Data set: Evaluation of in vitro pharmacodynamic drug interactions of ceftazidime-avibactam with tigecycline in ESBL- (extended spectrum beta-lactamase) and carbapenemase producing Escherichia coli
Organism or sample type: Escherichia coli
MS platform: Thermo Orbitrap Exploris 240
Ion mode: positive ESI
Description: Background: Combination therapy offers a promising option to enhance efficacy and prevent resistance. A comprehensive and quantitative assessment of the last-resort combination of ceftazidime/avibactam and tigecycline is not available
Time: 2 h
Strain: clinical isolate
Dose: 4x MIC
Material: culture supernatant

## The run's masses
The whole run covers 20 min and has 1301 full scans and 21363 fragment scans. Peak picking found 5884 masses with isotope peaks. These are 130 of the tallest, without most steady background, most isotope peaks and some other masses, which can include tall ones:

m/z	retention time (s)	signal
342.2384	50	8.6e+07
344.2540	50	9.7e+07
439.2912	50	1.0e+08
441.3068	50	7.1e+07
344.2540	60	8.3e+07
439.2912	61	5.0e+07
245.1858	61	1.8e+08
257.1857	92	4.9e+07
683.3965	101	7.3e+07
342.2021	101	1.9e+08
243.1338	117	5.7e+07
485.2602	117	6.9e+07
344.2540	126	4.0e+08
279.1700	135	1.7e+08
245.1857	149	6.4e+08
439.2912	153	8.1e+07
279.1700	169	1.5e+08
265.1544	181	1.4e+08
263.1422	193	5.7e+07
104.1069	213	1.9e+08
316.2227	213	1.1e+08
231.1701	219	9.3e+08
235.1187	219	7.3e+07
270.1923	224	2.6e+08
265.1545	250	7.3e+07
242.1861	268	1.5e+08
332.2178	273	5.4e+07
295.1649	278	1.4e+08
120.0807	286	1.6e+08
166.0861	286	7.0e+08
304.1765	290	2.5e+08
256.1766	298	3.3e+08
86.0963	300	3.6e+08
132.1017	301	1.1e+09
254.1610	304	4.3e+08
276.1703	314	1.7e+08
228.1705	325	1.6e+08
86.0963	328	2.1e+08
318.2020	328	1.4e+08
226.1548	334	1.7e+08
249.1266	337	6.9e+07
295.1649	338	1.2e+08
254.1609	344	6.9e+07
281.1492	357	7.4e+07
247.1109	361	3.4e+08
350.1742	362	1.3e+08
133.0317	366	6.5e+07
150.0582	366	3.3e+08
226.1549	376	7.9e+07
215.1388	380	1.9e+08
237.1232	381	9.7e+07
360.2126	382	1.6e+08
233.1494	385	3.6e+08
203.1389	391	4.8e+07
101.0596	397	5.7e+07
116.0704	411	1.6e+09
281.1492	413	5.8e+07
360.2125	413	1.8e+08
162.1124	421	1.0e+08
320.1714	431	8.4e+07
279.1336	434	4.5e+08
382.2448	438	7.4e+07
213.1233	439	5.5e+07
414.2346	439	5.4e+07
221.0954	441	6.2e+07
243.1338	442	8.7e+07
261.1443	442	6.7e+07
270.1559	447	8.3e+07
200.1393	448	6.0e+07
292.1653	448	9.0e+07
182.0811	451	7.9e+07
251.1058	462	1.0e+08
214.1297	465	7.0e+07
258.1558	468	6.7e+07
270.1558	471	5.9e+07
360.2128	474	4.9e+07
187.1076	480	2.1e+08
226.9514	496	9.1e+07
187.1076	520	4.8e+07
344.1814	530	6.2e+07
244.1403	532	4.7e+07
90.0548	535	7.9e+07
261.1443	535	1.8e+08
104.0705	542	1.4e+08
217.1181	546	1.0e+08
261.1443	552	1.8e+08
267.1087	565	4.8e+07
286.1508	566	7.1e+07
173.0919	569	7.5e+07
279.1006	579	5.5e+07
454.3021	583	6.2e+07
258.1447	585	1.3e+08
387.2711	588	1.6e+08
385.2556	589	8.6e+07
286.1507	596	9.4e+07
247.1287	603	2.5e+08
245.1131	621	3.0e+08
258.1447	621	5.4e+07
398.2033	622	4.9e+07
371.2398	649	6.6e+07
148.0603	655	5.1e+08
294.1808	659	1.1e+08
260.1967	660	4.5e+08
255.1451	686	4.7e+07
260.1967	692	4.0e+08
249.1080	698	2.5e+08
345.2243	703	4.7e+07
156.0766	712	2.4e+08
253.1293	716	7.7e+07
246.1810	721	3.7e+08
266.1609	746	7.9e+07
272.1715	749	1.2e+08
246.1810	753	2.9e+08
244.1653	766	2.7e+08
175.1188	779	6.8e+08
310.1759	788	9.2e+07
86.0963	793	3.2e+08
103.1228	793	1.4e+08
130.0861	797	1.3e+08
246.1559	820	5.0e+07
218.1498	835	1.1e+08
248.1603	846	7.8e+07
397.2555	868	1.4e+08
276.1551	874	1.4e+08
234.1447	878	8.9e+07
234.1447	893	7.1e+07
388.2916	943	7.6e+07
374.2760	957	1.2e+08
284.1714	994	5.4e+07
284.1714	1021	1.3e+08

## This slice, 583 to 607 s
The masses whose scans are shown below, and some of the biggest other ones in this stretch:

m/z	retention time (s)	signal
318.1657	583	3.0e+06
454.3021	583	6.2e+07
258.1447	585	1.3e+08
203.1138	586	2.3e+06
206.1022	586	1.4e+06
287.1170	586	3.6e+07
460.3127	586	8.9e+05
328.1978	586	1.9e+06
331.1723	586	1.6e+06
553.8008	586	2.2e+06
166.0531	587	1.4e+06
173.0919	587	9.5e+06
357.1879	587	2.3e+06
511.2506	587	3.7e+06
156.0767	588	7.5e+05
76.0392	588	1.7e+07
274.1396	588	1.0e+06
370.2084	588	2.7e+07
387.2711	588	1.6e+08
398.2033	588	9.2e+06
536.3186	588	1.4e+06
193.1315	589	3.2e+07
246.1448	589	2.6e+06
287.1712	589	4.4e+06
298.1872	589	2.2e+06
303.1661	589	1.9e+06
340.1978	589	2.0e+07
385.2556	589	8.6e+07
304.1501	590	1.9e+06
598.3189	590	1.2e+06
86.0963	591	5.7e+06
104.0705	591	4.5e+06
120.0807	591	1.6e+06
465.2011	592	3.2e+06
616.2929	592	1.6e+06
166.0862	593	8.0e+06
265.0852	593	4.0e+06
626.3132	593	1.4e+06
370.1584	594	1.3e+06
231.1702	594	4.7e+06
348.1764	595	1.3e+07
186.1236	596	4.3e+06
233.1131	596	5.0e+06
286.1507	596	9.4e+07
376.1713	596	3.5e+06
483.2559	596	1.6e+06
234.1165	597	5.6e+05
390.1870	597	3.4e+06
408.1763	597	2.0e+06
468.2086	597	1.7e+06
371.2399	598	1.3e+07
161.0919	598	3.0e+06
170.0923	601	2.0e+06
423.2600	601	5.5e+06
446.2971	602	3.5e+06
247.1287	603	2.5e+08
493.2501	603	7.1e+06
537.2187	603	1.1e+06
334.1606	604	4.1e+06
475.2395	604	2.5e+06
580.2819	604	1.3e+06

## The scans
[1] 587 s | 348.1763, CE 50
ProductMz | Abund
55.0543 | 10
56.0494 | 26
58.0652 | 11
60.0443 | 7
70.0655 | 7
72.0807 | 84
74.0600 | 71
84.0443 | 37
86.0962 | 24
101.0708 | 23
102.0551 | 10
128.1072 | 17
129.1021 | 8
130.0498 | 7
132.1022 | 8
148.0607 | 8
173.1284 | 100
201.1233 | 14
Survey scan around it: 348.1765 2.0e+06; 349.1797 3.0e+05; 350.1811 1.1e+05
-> Likely formula C14H25N3O7 ([M+H]+, ion C14H26N3O7+). Confidence 0.99.
Peak formulas, by exact mass: m/z 55.0543 C4H7+; m/z 56.0494 C3H6N+; m/z 58.0652 C3H8N+; m/z 60.0443 C2H6NO+; m/z 70.0655 C4H8N+; m/z 72.0807 C4H10N+; m/z 74.0600 C3H8NO+; m/z 84.0443 C4H6NO+; m/z 86.0962 C5H12N+; m/z 101.0708 C4H9N2O+; m/z 102.0551 C4H8NO2+; m/z 128.1072 C7H14NO+; m/z 129.1021 C6H13N2O+; m/z 130.0498 C5H8NO3+; m/z 132.1022 C6H14NO2+; m/z 148.0607 C5H10NO4+; m/z 173.1284 C8H17N2O2+ (loss of C6H9NO5); m/z 201.1233 C9H17N2O3+ (loss of C5H9NO4)
Ranked candidates for C14H25N3O7 [M+H]+: Thr-Val-Glu, CC(C)C(NC(=O)C(N)C(C)O)C(=O)NC(CCC(=O)O)C(=O)O: 0.43; something else: 0.57

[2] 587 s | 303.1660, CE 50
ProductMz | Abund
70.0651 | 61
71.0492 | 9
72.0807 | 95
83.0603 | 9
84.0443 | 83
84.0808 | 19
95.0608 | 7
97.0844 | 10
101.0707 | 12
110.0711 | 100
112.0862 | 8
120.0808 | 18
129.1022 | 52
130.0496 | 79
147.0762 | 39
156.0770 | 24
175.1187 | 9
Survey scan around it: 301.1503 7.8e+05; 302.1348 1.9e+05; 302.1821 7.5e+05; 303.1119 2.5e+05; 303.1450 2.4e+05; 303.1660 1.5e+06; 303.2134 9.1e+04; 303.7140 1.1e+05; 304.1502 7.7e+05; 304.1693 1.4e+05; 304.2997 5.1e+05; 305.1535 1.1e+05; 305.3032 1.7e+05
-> Likely formula C12H22N4O5 ([M+H]+, ion C12H23N4O5+). Confidence 0.99.
Peak formulas, by exact mass: m/z 70.0651 C4H8N+; m/z 71.0492 C4H7O+; m/z 72.0807 C4H10N+; m/z 83.0603 C4H7N2+; m/z 84.0443 C4H6NO+; m/z 84.0808 C5H10N+; m/z 95.0608 C5H7N2+; m/z 101.0707 C4H9N2O+; m/z 110.0711 C5H8N3+ (loss of C7H15NO5); m/z 112.0862 C5H10N3+ (loss of C7H13NO5); m/z 120.0808 C8H10N+ (loss of C4H13N3O5); m/z 129.1022 C6H13N2O+ (loss of C6H10N2O4); m/z 130.0496 C5H8NO3+ (loss of C7H15N3O2); m/z 147.0762 C5H11N2O3+ (loss of C7H12N2O2); m/z 156.0770 C6H10N3O2+ (loss of C6H13NO3); m/z 175.1187 C6H15N4O2+ (loss of C6H8O3)
Ranked candidates for C12H22N4O5 [M+H]+: Gly-Val-Gln, CC(C)C(NC(=O)CN)C(=O)NC(CCC(N)=O)C(=O)O: 0.34; Val-Gly-Gln, CC(C)C(N)C(=O)NCC(=O)NC(CCC(N)=O)C(=O)O: 0.05; something else: 0.61

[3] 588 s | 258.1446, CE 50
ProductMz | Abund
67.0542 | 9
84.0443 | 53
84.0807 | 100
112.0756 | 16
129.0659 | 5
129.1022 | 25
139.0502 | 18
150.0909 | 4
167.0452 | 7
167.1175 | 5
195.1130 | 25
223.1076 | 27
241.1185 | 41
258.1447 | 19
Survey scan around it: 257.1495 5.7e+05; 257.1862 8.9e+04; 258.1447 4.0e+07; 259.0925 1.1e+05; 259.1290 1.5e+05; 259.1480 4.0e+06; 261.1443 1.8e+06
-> Composition C11H20N3O4+; not identified further. Confidence 0.99. Likely class: Carboxylic acids and derivatives.
Peak formulas, by exact mass: m/z 67.0542 C5H7+ (loss of C6H13N3O4); m/z 84.0443 C4H6NO+ (loss of C7H14N2O3); m/z 84.0807 C5H10N+ (loss of C6H10N2O4); m/z 112.0756 C6H10NO+ (loss of C5H10N2O3); m/z 129.0659 C5H9N2O2+ (loss of C6H11NO2); m/z 129.1022 C6H13N2O+ (loss of C5H7NO3); m/z 139.0502 C6H7N2O2+ (loss of C5H13NO2); m/z 150.0909 C9H12NO+ (loss of C2H8N2O3); m/z 167.1175 C9H15N2O+ (loss of C2H5NO3); m/z 195.1130 C10H15N2O2+ (loss of CH5NO2); m/z 223.1076 C11H15N2O3+ (loss of H2O + NH3); m/z 241.1185 C11H17N2O4+ (loss of NH3); m/z 258.1447 C11H20N3O4+ precursor

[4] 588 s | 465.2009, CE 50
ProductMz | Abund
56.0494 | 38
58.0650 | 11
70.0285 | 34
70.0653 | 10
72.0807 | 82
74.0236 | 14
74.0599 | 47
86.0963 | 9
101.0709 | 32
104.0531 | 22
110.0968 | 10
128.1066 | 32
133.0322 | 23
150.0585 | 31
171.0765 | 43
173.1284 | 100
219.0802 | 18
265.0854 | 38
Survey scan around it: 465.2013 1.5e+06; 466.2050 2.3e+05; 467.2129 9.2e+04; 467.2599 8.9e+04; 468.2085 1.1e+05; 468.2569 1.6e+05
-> Likely formula C18H32N4O8S ([M+H]+, ion C18H33N4O8S+). Confidence 1.00.
Peak formulas, by exact mass: m/z 56.0494 C3H6N+; m/z 58.0650 C3H8N+; m/z 70.0285 C3H4NO+; m/z 70.0653 C4H8N+; m/z 72.0807 C4H10N+; m/z 74.0236 C2H4NO2+; m/z 74.0599 C3H8NO+; m/z 86.0963 C5H12N+; m/z 101.0709 C4H9N2O+; m/z 104.0531 C4H10NS+; m/z 110.0968 C7H12N+; m/z 128.1066 C7H14NO+; m/z 133.0322 C5H9O2S+; m/z 150.0585 C5H12NO2S+; m/z 171.0765 C7H11N2O3+; m/z 173.1284 C8H17N2O2+; m/z 265.0854 C9H17N2O5S+
Ranked candidates for C18H32N4O8S [M+H]+: CSCCC(NC(=O)C(CC(=O)O)NC(=O)C(NC(=O)C(N)C(C)O)C(C)C)C(=O)O (in silico): 0.06; CSCCC(NC(=O)CC(NC(=O)C(NC(=O)C(N)C(C)O)C(C)C)C(=O)O)C(=O)O (in silico): 0.05; something else: 0.89

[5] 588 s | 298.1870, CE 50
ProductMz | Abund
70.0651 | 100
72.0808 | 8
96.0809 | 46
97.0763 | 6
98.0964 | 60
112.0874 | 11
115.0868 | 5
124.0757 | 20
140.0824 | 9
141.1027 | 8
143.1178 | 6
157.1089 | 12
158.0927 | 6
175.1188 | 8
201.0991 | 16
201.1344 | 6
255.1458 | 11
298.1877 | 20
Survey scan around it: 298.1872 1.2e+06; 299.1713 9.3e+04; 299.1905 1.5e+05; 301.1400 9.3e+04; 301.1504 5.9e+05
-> Composition C13H24N5O3+; not identified further. Confidence 0.97. Likely class: Carboxylic acids and derivatives.
Peak formulas, by exact mass: m/z 70.0651 C4H8N+; m/z 72.0808 C4H10N+; m/z 96.0809 C6H10N+; m/z 97.0763 C5H9N2+; m/z 98.0964 C6H12N+; m/z 112.0874 C5H10N3+ (loss of C8H14N2O3); m/z 115.0868 C5H11N2O+ (loss of C8H13N3O2); m/z 124.0757 C7H10NO+ (loss of C6H14N4O2); m/z 140.0824 C6H10N3O+ (loss of C7H14N2O2); m/z 141.1027 C7H13N2O+ (loss of C6H11N3O2); m/z 143.1178 C7H15N2O+ (loss of C6H9N3O2); m/z 157.1089 C6H13N4O+ (loss of C7H11NO2); m/z 158.0927 C6H12N3O2+ (loss of C7H12N2O); m/z 175.1188 C6H15N4O2+ (loss of C7H9NO); m/z 201.0991 C7H13N4O3+ (loss of C6H11N); m/z 201.1344 C8H17N4O2+ (loss of C5H7NO); m/z 255.1458 C11H19N4O3+ (loss of C2H5N); m/z 298.1877 C13H24N5O3+ precursor

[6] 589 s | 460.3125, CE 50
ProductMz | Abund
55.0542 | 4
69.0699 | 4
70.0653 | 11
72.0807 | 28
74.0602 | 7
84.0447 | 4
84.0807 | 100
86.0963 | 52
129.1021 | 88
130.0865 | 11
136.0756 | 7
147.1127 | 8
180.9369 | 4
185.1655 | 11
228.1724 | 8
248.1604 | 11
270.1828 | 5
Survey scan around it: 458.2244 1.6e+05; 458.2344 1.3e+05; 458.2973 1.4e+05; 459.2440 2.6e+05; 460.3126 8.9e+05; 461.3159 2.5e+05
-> Likely formula C21H41N5O6 ([M+H]+, ion C21H42N5O6+). Confidence 0.97.
Peak formulas, by exact mass: m/z 55.0542 C4H7+; m/z 69.0699 C5H9+; m/z 70.0653 C4H8N+; m/z 72.0807 C4H10N+; m/z 74.0602 C3H8NO+; m/z 84.0447 C4H6NO+; m/z 84.0807 C5H10N+; m/z 86.0963 C5H12N+; m/z 129.1021 C6H13N2O+; m/z 130.0865 C6H12NO2+; m/z 136.0756 C8H10NO+; m/z 147.1127 C6H15N2O2+; m/z 185.1655 C10H21N2O+; m/z 248.1604 C10H22N3O4+
Ranked candidates for C21H41N5O6 [M+H]+: CCC(C)C(NC(=O)C(N)C(C)C)C(=O)NC(C(=O)NC(CCCCN)C(=O)O)C(C)O (in silico): 0.14; something else: 0.86

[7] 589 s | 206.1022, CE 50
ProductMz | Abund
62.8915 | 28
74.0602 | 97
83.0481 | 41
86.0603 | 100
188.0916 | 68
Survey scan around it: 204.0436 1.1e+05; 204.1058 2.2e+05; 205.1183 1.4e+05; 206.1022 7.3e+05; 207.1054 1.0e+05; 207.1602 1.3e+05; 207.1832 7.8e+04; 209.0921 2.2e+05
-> Composition C8H16NO5+; not identified further. Confidence 1.00.
Peak formulas, by exact mass: m/z 74.0602 C3H8NO+ (loss of C5H8O4); m/z 83.0481 C5H7O+ (loss of C3H9NO4); m/z 86.0603 C4H8NO+ (loss of C4H8O4); m/z 188.0916 C8H14NO4+ (loss of H2O)

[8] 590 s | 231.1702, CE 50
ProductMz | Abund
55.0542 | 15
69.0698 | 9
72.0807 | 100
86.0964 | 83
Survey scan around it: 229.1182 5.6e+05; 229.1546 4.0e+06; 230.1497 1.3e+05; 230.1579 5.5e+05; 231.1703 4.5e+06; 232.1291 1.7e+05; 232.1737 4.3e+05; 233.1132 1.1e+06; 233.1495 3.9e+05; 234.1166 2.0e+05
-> [M+H]+, C11H22N2O3, CCC(C)C(NC(=O)C(N)C(C)C)C(=O)O, ValylIsoleucine [level 2] No standard was run, so an isomer is possible.
Peak formulas, by exact mass: m/z 55.0542 C4H7+ (loss of C7H16N2O3); m/z 72.0807 C4H10N+ (loss of C7H13NO3); m/z 86.0964 C5H12N+ (loss of C6H11NO3)

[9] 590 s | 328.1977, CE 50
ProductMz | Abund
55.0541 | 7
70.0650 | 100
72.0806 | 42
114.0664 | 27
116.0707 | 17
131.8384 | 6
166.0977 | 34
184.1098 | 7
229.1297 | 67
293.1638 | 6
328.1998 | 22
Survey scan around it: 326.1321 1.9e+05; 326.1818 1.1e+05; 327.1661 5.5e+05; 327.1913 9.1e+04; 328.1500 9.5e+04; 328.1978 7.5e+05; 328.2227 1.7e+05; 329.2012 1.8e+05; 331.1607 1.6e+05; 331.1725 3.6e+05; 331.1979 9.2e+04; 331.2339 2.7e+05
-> Likely formula C14H25N5O4 ([M+H]+, ion C14H26N5O4+). Confidence 0.92. Likely class: Carboxylic acids and derivatives.
Peak formulas, by exact mass: m/z 55.0541 C4H7+; m/z 70.0650 C4H8N+; m/z 72.0806 C4H10N+; m/z 114.0664 C4H8N3O+; m/z 116.0707 C5H10NO2+; m/z 166.0977 C8H12N3O+ (loss of C6H14N2O3); m/z 229.1297 C9H17N4O3+ (loss of C5H9NO); m/z 328.1998 C14H26N5O4+ precursor
Ranked candidates for C14H25N5O4 [M+H]+: CC1NC(=NCCCC(NC(=O)C(N)C(C)C)C(=O)O)NC1=O (in silico): 0.10; something else: 0.90

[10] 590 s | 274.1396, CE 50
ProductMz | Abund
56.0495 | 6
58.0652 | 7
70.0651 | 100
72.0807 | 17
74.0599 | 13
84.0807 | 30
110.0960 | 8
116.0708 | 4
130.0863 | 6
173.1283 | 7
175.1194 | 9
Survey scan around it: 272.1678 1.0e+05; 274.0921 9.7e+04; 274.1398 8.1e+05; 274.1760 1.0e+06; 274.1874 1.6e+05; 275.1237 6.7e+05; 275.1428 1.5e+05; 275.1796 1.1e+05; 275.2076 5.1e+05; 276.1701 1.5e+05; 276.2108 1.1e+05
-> Likely formula C11H19N3O5 ([M+H]+, ion C11H20N3O5+). Confidence 0.97.
Peak formulas, by exact mass: m/z 56.0495 C3H6N+; m/z 58.0652 C3H8N+; m/z 70.0651 C4H8N+; m/z 72.0807 C4H10N+; m/z 74.0599 C3H8NO+; m/z 84.0807 C5H10N+ (loss of C6H10N2O5); m/z 110.0960 C7H12N+ (loss of C4H8N2O5); m/z 116.0708 C5H10NO2+ (loss of C6H10N2O3); m/z 130.0863 C6H12NO2+ (loss of C5H8N2O3); m/z 173.1283 C8H17N2O2+ (loss of C3H3NO3)

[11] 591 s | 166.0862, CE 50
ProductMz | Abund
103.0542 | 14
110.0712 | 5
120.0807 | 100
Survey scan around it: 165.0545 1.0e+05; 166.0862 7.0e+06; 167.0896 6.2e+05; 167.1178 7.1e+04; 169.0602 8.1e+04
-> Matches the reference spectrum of Phenylalanine. Formula C9H11NO2, ion [M+H]+, structure c1ccc(CC(N)C(=O)O)cc1.
Peak formulas, by exact mass: m/z 103.0542 C8H7+ (loss of CH5NO2); m/z 120.0807 C8H10N+ (loss of CH2O2)

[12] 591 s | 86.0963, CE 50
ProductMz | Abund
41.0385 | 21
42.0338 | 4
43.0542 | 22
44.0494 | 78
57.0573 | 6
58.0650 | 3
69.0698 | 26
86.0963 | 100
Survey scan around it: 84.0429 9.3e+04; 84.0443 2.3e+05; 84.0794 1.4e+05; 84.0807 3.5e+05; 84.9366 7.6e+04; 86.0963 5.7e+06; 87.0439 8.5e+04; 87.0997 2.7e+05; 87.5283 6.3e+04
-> Composition C5H12N+; not identified further. Confidence 1.00.
Peak formulas, by exact mass: m/z 41.0385 C3H5+ (loss of C2H7N); m/z 42.0338 C2H4N+ (loss of C3H8); m/z 43.0542 C3H7+ (loss of C2H5N); m/z 44.0494 C2H6N+ (loss of C3H6); m/z 58.0650 C3H8N+ (loss of C2H4); m/z 69.0698 C5H9+ (loss of NH3); m/z 86.0963 C5H12N+ precursor

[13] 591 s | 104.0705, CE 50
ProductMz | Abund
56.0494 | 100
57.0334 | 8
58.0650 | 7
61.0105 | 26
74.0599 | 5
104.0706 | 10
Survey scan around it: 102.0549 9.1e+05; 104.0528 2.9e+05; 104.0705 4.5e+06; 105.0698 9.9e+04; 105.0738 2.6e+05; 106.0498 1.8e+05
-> Composition C4H10NO2+; not identified further. Confidence 1.00.
Peak formulas, by exact mass: m/z 56.0494 C3H6N+ (loss of CH4O2); m/z 57.0334 C3H5O+ (loss of CH5NO); m/z 58.0650 C3H8N+ (loss of CH2O2); m/z 74.0599 C3H8NO+ (loss of CH2O); m/z 104.0706 C4H10NO2+ precursor

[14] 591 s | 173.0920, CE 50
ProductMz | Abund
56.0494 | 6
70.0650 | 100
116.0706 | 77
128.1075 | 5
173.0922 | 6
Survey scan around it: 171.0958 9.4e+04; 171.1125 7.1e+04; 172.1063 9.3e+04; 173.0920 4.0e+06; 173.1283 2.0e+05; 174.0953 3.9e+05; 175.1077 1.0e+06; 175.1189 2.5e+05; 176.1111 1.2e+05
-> Composition C7H13N2O3+; not identified further. Confidence 1.00. Likely class: Carboxylic acids and derivatives.
Peak formulas, by exact mass: m/z 56.0494 C3H6N+ (loss of C4H7NO3); m/z 70.0650 C4H8N+ (loss of C3H5NO3); m/z 116.0706 C5H10NO2+ (loss of C2H3NO); m/z 173.0922 C7H13N2O3+ precursor

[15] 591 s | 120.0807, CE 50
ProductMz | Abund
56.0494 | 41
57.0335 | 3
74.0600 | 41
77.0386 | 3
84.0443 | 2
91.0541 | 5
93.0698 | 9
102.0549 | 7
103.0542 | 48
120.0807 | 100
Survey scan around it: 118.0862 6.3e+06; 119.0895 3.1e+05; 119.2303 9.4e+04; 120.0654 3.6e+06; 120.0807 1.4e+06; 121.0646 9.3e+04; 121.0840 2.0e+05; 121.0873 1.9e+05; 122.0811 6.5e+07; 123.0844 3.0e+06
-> Composition C8H10N+; not identified further. Confidence 1.00.
Peak formulas, by exact mass: m/z 56.0494 C3H6N+ (loss of C5H4); m/z 77.0386 C6H5+ (loss of C2H5N); m/z 91.0541 C7H7+ (loss of CH3N); m/z 93.0698 C7H9+ (loss of HCN); m/z 103.0542 C8H7+ (loss of NH3); m/z 120.0807 C8H10N+ precursor

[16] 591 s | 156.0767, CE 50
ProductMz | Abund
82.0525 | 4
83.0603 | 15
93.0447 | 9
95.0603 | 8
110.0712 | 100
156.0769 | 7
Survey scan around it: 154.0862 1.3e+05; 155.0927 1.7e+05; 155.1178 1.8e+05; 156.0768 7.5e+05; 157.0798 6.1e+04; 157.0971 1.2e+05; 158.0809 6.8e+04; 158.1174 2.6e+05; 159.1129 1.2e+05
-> Neutral formula C6H9N3O2 ([M+H]+); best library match histidine, SMILES NC(Cc1cnc[nH]1)C(=O)O.
Peak formulas, by exact mass: m/z 83.0603 C4H7N2+ from *Cc1cnc[nH]1; m/z 93.0447 C5H5N2+ (loss of CH5NO2); m/z 95.0603 C5H7N2+ (loss of CH3NO2); m/z 110.0712 C5H8N3+ histidine immonium; m/z 156.0769 C6H10N3O2+ precursor

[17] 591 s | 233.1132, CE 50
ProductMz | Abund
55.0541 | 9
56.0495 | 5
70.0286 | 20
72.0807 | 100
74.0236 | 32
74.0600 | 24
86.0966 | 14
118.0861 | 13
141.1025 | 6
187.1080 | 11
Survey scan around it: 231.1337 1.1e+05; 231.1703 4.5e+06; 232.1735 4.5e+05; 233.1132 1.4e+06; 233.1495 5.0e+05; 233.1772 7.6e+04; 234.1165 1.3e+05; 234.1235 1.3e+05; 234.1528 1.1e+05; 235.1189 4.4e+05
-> C9H16N2O5, [M+H]+: Aspartyl-Valine or an isomer (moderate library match). CC(C)C(NC(=O)C(N)CC(=O)O)C(=O)O.
Peak formulas, by exact mass: m/z 70.0286 C3H4NO+ (loss of C6H13NO4); m/z 72.0807 C4H10N+ (loss of C5H7NO5); m/z 74.0236 C2H4NO2+ (loss of C7H13NO3); m/z 118.0861 C5H12NO2+ (loss of C4H5NO3); m/z 141.1025 C7H13N2O+ (loss of C2H4O4); m/z 187.1080 C8H15N2O3+ (loss of CH2O2)

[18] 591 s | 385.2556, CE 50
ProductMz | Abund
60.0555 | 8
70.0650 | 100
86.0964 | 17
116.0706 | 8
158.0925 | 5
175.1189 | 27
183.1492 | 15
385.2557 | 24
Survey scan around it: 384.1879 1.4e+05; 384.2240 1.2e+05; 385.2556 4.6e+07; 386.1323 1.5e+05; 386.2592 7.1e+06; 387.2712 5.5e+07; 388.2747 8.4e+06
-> Likely formula C17H32N6O4 ([M+H]+, ion C17H33N6O4+). Confidence 1.00. Likely class: Polypeptides.
Peak formulas, by exact mass: m/z 70.0650 C4H8N+; m/z 86.0964 C5H12N+; m/z 116.0706 C5H10NO2+; m/z 158.0925 C6H12N3O2+; m/z 175.1189 C6H15N4O2+; m/z 183.1492 C10H19N2O+; m/z 385.2557 C17H33N6O4+ precursor
Ranked candidates for C17H32N6O4 [M+H]+: prolylisoleucylarginine, CCC(C)C(NC(=O)C1CCCN1)C(=O)NC(CCCN=C(N)N)C(=O)O: 0.34; Pro-Leu-Arg, CC(C)CC(NC(=O)C1CCCN1)C(=O)NC(CCCN=C(N)N)C(=O)O: 0.05; something else: 0.61

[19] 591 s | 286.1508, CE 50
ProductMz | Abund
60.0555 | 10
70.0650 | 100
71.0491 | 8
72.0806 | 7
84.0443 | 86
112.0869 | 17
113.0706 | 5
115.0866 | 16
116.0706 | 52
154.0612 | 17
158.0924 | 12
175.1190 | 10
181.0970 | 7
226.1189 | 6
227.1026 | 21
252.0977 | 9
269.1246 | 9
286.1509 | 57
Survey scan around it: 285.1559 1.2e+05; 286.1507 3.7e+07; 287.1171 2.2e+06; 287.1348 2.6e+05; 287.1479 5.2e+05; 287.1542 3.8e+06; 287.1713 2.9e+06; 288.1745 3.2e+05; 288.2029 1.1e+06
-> Likely formula C11H19N5O4 ([M+H]+, ion C11H20N5O4+). Confidence 0.93.
Peak formulas, by exact mass: m/z 70.0650 C4H8N+; m/z 71.0491 C4H7O+; m/z 72.0806 C4H10N+; m/z 84.0443 C4H6NO+; m/z 112.0869 C5H10N3+ (loss of C6H10N2O4); m/z 113.0706 C5H9N2O+ (loss of C6H11N3O3); m/z 115.0866 C5H11N2O+ (loss of C6H9N3O3); m/z 116.0706 C5H10NO2+ (loss of C6H10N4O2); m/z 154.0612 C6H8N3O2+ (loss of C5H12N2O2); m/z 158.0924 C6H12N3O2+ (loss of C5H8N2O2); m/z 175.1190 C6H15N4O2+ (loss of C5H5NO2); m/z 181.0970 C9H13N2O2+ (loss of C2H7N3O2); m/z 226.1189 C10H16N3O3+ (loss of CH4N2O); m/z 227.1026 C10H15N2O4+ (loss of CH5N3); m/z 269.1246 C11H17N4O4+ (loss of NH3); m/z 286.1509 C11H20N5O4+ precursor
Ranked candidates for C11H19N5O4 [M+H]+: NC(N)=NCCCC(NC(=O)C1CCC(=O)N1)C(=O)O: 0.17; something else: 0.83

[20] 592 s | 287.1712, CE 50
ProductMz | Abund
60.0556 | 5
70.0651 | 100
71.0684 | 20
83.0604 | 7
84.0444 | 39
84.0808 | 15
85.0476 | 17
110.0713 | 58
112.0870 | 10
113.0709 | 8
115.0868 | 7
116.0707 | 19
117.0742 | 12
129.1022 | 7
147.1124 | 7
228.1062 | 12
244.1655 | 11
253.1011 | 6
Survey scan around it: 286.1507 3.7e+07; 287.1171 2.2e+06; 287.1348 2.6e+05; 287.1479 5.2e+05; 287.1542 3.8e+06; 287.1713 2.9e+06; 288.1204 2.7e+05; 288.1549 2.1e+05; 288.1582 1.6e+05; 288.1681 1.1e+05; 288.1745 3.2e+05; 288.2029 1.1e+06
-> Likely formula C12H22N4O4 ([M+H]+, ion C12H23N4O4+). Confidence 0.93.
Peak formulas, by exact mass: m/z 70.0651 C4H8N+; m/z 83.0604 C4H7N2+; m/z 84.0444 C4H6NO+; m/z 84.0808 C5H10N+; m/z 110.0713 C5H8N3+ (loss of C7H15NO4); m/z 112.0870 C5H10N3+ (loss of C7H13NO4); m/z 113.0709 C5H9N2O+ (loss of C7H14N2O3); m/z 115.0868 C5H11N2O+ (loss of C7H12N2O3); m/z 116.0707 C5H10NO2+ (loss of C7H13N3O2); m/z 129.1022 C6H13N2O+ (loss of C6H10N2O3); m/z 147.1124 C6H15N2O2+ (loss of C6H8N2O2); m/z 244.1655 C11H22N3O3+ (loss of HNCO)

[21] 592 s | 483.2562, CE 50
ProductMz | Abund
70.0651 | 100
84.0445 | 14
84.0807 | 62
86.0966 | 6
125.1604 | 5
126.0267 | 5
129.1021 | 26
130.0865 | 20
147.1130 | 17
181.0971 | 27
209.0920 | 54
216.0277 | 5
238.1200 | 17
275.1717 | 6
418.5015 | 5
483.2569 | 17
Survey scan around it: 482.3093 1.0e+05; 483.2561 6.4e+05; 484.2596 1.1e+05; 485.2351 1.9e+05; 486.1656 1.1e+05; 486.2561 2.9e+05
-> Likely formula C21H34N6O7 ([M+H]+, ion C21H35N6O7+). Confidence 0.96.
Peak formulas, by exact mass: m/z 70.0651 C4H8N+; m/z 84.0445 C4H6NO+; m/z 84.0807 C5H10N+; m/z 86.0966 C5H12N+; m/z 129.1021 C6H13N2O+; m/z 130.0865 C6H12NO2+; m/z 147.1130 C6H15N2O2+; m/z 181.0971 C9H13N2O2+; m/z 209.0920 C10H13N2O3+; m/z 238.1200 C13H18O4+•; m/z 275.1717 C11H23N4O4+; m/z 483.2569 C21H35N6O7+ precursor
Ranked candidates for C21H34N6O7 [M+H]+: CC(NC(=O)CNC(=O)C1CCCN1C(=O)C1CCC(=O)N1)C(=O)NC(CCCCN)C(=O)O (in silico): 0.21; something else: 0.79

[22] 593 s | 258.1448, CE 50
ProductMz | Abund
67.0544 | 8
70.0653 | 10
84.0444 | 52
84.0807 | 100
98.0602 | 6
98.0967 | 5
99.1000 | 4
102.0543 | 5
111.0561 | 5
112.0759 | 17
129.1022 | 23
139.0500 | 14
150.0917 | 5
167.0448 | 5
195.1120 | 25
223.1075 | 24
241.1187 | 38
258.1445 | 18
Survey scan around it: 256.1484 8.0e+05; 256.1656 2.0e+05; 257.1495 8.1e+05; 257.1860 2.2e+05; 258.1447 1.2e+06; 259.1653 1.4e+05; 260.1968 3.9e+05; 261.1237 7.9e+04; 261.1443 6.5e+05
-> Likely formula C11H19N3O4 ([M+H]+, ion C11H20N3O4+). Confidence 0.71.
Peak formulas, by exact mass: m/z 67.0544 C5H7+ (loss of C6H13N3O4); m/z 70.0653 C4H8N+ (loss of C7H12N2O4); m/z 84.0444 C4H6NO+ (loss of C7H14N2O3); m/z 84.0807 C5H10N+ (loss of C6H10N2O4); m/z 98.0602 C5H8NO+ (loss of C6H12N2O3); m/z 98.0967 C6H12N+ (loss of C5H8N2O4); m/z 102.0543 C4H8NO2+ (loss of C7H12N2O2); m/z 111.0561 C5H7N2O+ (loss of C6H13NO3); m/z 112.0759 C6H10NO+ (loss of C5H10N2O3); m/z 129.1022 C6H13N2O+ (loss of C5H7NO3); m/z 139.0500 C6H7N2O2+ (loss of C5H13NO2); m/z 150.0917 C9H12NO+ (loss of C2H8N2O3); m/z 195.1120 C10H15N2O2+ (loss of CH5NO2); m/z 223.1075 C11H15N2O3+ (loss of H2O + NH3); m/z 241.1187 C11H17N2O4+ (loss of NH3); m/z 258.1445 C11H20N3O4+ precursor

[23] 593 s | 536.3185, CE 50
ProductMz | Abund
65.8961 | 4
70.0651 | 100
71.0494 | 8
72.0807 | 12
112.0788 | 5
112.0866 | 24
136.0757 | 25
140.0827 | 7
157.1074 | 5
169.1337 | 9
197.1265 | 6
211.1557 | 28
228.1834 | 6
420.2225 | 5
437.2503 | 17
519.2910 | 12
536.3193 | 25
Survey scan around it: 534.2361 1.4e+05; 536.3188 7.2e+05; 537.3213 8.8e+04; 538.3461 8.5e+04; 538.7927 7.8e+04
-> Likely formula C25H41N7O6 ([M+H]+, ion C25H42N7O6+). Confidence 0.98.
Peak formulas, by exact mass: m/z 70.0651 C4H8N+; m/z 71.0494 C4H7O+; m/z 72.0807 C4H10N+; m/z 112.0866 C5H10N3+; m/z 136.0757 C8H10NO+; m/z 157.1074 C6H13N4O+; m/z 169.1337 C9H17N2O+; m/z 211.1557 C10H19N4O+; m/z 437.2503 C20H33N6O5+ (loss of C5H9NO); m/z 519.2910 C25H39N6O6+ (loss of NH3); m/z 536.3193 C25H42N7O6+ precursor

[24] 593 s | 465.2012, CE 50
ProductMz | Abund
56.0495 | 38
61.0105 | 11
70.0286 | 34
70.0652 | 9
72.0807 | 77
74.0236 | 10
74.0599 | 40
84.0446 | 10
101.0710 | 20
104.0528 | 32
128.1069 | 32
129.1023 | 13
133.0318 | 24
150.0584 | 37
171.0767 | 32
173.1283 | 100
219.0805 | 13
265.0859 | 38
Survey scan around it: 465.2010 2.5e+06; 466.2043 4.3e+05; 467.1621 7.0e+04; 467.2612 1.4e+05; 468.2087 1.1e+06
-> Likely formula C18H32N4O8S ([M+H]+, ion C18H33N4O8S+). Confidence 1.00. Likely class: Carboxylic acids and derivatives.
Peak formulas, by exact mass: m/z 56.0495 C3H6N+; m/z 61.0105 C2H5S+; m/z 70.0286 C3H4NO+; m/z 70.0652 C4H8N+; m/z 72.0807 C4H10N+; m/z 74.0236 C2H4NO2+; m/z 74.0599 C3H8NO+; m/z 84.0446 C4H6NO+; m/z 101.0710 C4H9N2O+; m/z 104.0528 C4H10NS+; m/z 128.1069 C7H14NO+; m/z 129.1023 C6H13N2O+; m/z 133.0318 C5H9O2S+; m/z 150.0584 C5H12NO2S+; m/z 171.0767 C7H11N2O3+; m/z 173.1283 C8H17N2O2+; m/z 265.0859 C9H17N2O5S+
Ranked candidates for C18H32N4O8S [M+H]+: CSCCC(NC(=O)C(CC(=O)O)NC(=O)C(NC(=O)C(N)C(C)O)C(C)C)C(=O)O (in silico): 0.06; CSCCC(NC(=O)CC(NC(=O)C(NC(=O)C(N)C(C)O)C(C)C)C(=O)O)C(=O)O (in silico): 0.05; something else: 0.89

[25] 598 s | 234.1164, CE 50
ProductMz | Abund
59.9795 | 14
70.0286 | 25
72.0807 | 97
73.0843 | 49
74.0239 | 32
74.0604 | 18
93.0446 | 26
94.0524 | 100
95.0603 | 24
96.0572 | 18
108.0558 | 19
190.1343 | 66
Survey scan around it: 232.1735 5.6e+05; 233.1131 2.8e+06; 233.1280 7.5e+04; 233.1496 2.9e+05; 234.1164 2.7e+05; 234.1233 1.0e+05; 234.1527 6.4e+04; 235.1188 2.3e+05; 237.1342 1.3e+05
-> Tentatively Aspartyl-Valine, CC(C)C(NC(=O)C(N)CC(=O)O)C(=O)O or a related isomer (C9H16N2O5, [M+H]+). The selected precursor is its M+1 isotope peak. Confidence 0.62.

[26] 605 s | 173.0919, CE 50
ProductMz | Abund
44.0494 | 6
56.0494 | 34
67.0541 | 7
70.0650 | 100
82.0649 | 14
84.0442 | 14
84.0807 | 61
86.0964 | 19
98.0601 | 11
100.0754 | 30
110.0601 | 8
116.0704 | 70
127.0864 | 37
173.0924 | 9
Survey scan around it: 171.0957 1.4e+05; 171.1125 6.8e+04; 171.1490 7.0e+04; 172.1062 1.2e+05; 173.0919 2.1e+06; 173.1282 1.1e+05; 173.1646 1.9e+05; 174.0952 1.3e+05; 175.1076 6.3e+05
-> Composition C7H13N2O3+; not identified further. Confidence 1.00.
Peak formulas, by exact mass: m/z 44.0494 C2H6N+ (loss of C5H7NO3); m/z 56.0494 C3H6N+ (loss of C4H7NO3); m/z 67.0541 C5H7+ (loss of C2H6N2O3); m/z 70.0650 C4H8N+ (loss of C3H5NO3); m/z 82.0649 C5H8N+ (loss of C2H5NO3); m/z 84.0442 C4H6NO+ (loss of C3H7NO2); m/z 84.0807 C5H10N+ (loss of C2H3NO3); m/z 86.0964 C5H12N+ (loss of C2HNO3); m/z 98.0601 C5H8NO+ (loss of C2H5NO2); m/z 100.0754 C5H10NO+ (loss of C2H3NO2); m/z 110.0601 C6H8NO+ (loss of CH5NO2); m/z 116.0704 C5H10NO2+ (loss of C2H3NO); m/z 127.0864 C6H11N2O+ (loss of CH2O2); m/z 173.0924 C7H13N2O3+ precursor

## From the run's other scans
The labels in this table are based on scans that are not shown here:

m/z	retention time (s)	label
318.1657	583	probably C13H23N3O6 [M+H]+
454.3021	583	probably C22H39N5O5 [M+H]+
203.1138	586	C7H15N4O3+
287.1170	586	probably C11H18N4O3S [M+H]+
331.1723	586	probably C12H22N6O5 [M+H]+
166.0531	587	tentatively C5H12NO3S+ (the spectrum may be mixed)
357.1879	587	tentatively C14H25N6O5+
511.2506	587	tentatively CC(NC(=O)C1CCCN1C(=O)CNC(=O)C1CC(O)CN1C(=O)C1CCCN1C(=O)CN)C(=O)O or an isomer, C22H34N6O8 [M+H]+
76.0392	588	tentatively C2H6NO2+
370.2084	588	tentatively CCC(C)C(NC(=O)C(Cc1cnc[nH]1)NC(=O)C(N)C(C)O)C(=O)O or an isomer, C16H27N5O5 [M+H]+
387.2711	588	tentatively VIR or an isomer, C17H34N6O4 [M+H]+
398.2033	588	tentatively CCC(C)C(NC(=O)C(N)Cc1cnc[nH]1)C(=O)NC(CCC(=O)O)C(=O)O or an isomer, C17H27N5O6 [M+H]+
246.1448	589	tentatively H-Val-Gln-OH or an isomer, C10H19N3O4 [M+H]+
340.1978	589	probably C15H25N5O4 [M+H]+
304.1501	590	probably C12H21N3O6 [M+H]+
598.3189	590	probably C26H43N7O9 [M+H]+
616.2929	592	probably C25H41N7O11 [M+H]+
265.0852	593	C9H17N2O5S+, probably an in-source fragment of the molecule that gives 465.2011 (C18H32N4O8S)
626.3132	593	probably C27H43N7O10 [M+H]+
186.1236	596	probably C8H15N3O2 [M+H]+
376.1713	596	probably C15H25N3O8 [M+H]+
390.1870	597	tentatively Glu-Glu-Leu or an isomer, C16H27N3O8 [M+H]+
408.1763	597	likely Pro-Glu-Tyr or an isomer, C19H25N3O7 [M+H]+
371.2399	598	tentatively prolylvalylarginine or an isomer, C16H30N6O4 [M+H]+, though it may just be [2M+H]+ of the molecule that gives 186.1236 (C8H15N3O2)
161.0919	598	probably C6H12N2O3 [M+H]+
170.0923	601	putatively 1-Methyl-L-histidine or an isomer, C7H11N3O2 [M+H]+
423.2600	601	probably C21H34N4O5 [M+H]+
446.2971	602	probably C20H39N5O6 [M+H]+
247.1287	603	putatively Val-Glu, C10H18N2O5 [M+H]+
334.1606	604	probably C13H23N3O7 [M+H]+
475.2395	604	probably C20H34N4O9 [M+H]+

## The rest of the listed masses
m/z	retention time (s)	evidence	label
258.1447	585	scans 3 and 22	probably C11H19N3O4 [M+H]+
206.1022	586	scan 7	C8H16NO5+
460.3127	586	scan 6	probably C21H41N5O6 [M+H]+
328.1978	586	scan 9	probably C14H25N5O4 [M+H]+
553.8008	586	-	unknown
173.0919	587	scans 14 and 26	C7H13N2O3+
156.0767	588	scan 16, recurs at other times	putatively histidine, C6H9N3O2 [M+H]+ (perhaps background, or a peak's tail)
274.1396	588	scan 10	probably C11H19N3O5 [M+H]+
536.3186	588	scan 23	probably C25H41N7O6 [M+H]+
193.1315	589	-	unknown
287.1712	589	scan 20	probably C12H22N4O4 [M+H]+
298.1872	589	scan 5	C13H24N5O3+
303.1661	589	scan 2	probably C12H22N4O5 [M+H]+
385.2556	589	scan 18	probably C17H32N6O4 [M+H]+
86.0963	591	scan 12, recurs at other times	C5H12N+ (perhaps background, or a peak's tail)
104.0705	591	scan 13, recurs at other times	C4H10NO2+ (perhaps background, or a peak's tail)
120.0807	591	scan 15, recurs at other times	C8H10N+ (perhaps background, or a peak's tail)
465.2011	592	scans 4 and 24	probably C18H32N4O8S [M+H]+
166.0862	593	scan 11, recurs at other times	putatively Phenylalanine, C9H11NO2 [M+H]+ (perhaps background, or a peak's tail)
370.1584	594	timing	probably [M+Na]+ of the molecule that gives 348.1764 (C14H25N3O7)
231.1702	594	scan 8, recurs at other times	putatively ValylIsoleucine or an isomer, C11H22N2O3 [M+H]+ (perhaps background, or a peak's tail)
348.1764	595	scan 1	probably C14H25N3O7 [M+H]+
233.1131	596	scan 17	tentatively Aspartyl-Valine or an isomer, C9H16N2O5 [M+H]+
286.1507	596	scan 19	probably C11H19N5O4 [M+H]+
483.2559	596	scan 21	probably C21H34N6O7 [M+H]+
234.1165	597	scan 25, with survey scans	probably an isotope peak of 233.1131
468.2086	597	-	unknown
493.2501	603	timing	probably [2M+H]+ of the molecule that gives 247.1287 (putatively Val-Glu)
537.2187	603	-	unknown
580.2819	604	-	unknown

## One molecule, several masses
- At 592 s, 2 masses probably come from one molecule, C18H32N4O8S: 465.2011 [M+H]+ and 265.0852 fragment.
- At 595 s, 2 masses probably come from one molecule, C14H25N3O7: 348.1764 [M+H]+ and 370.1584 [M+Na]+.
- At 603 s, 2 masses probably come from one molecule, putatively Val-Glu (C10H18N2O5): 247.1287 [M+H]+ and 493.2501 [2M+H]+.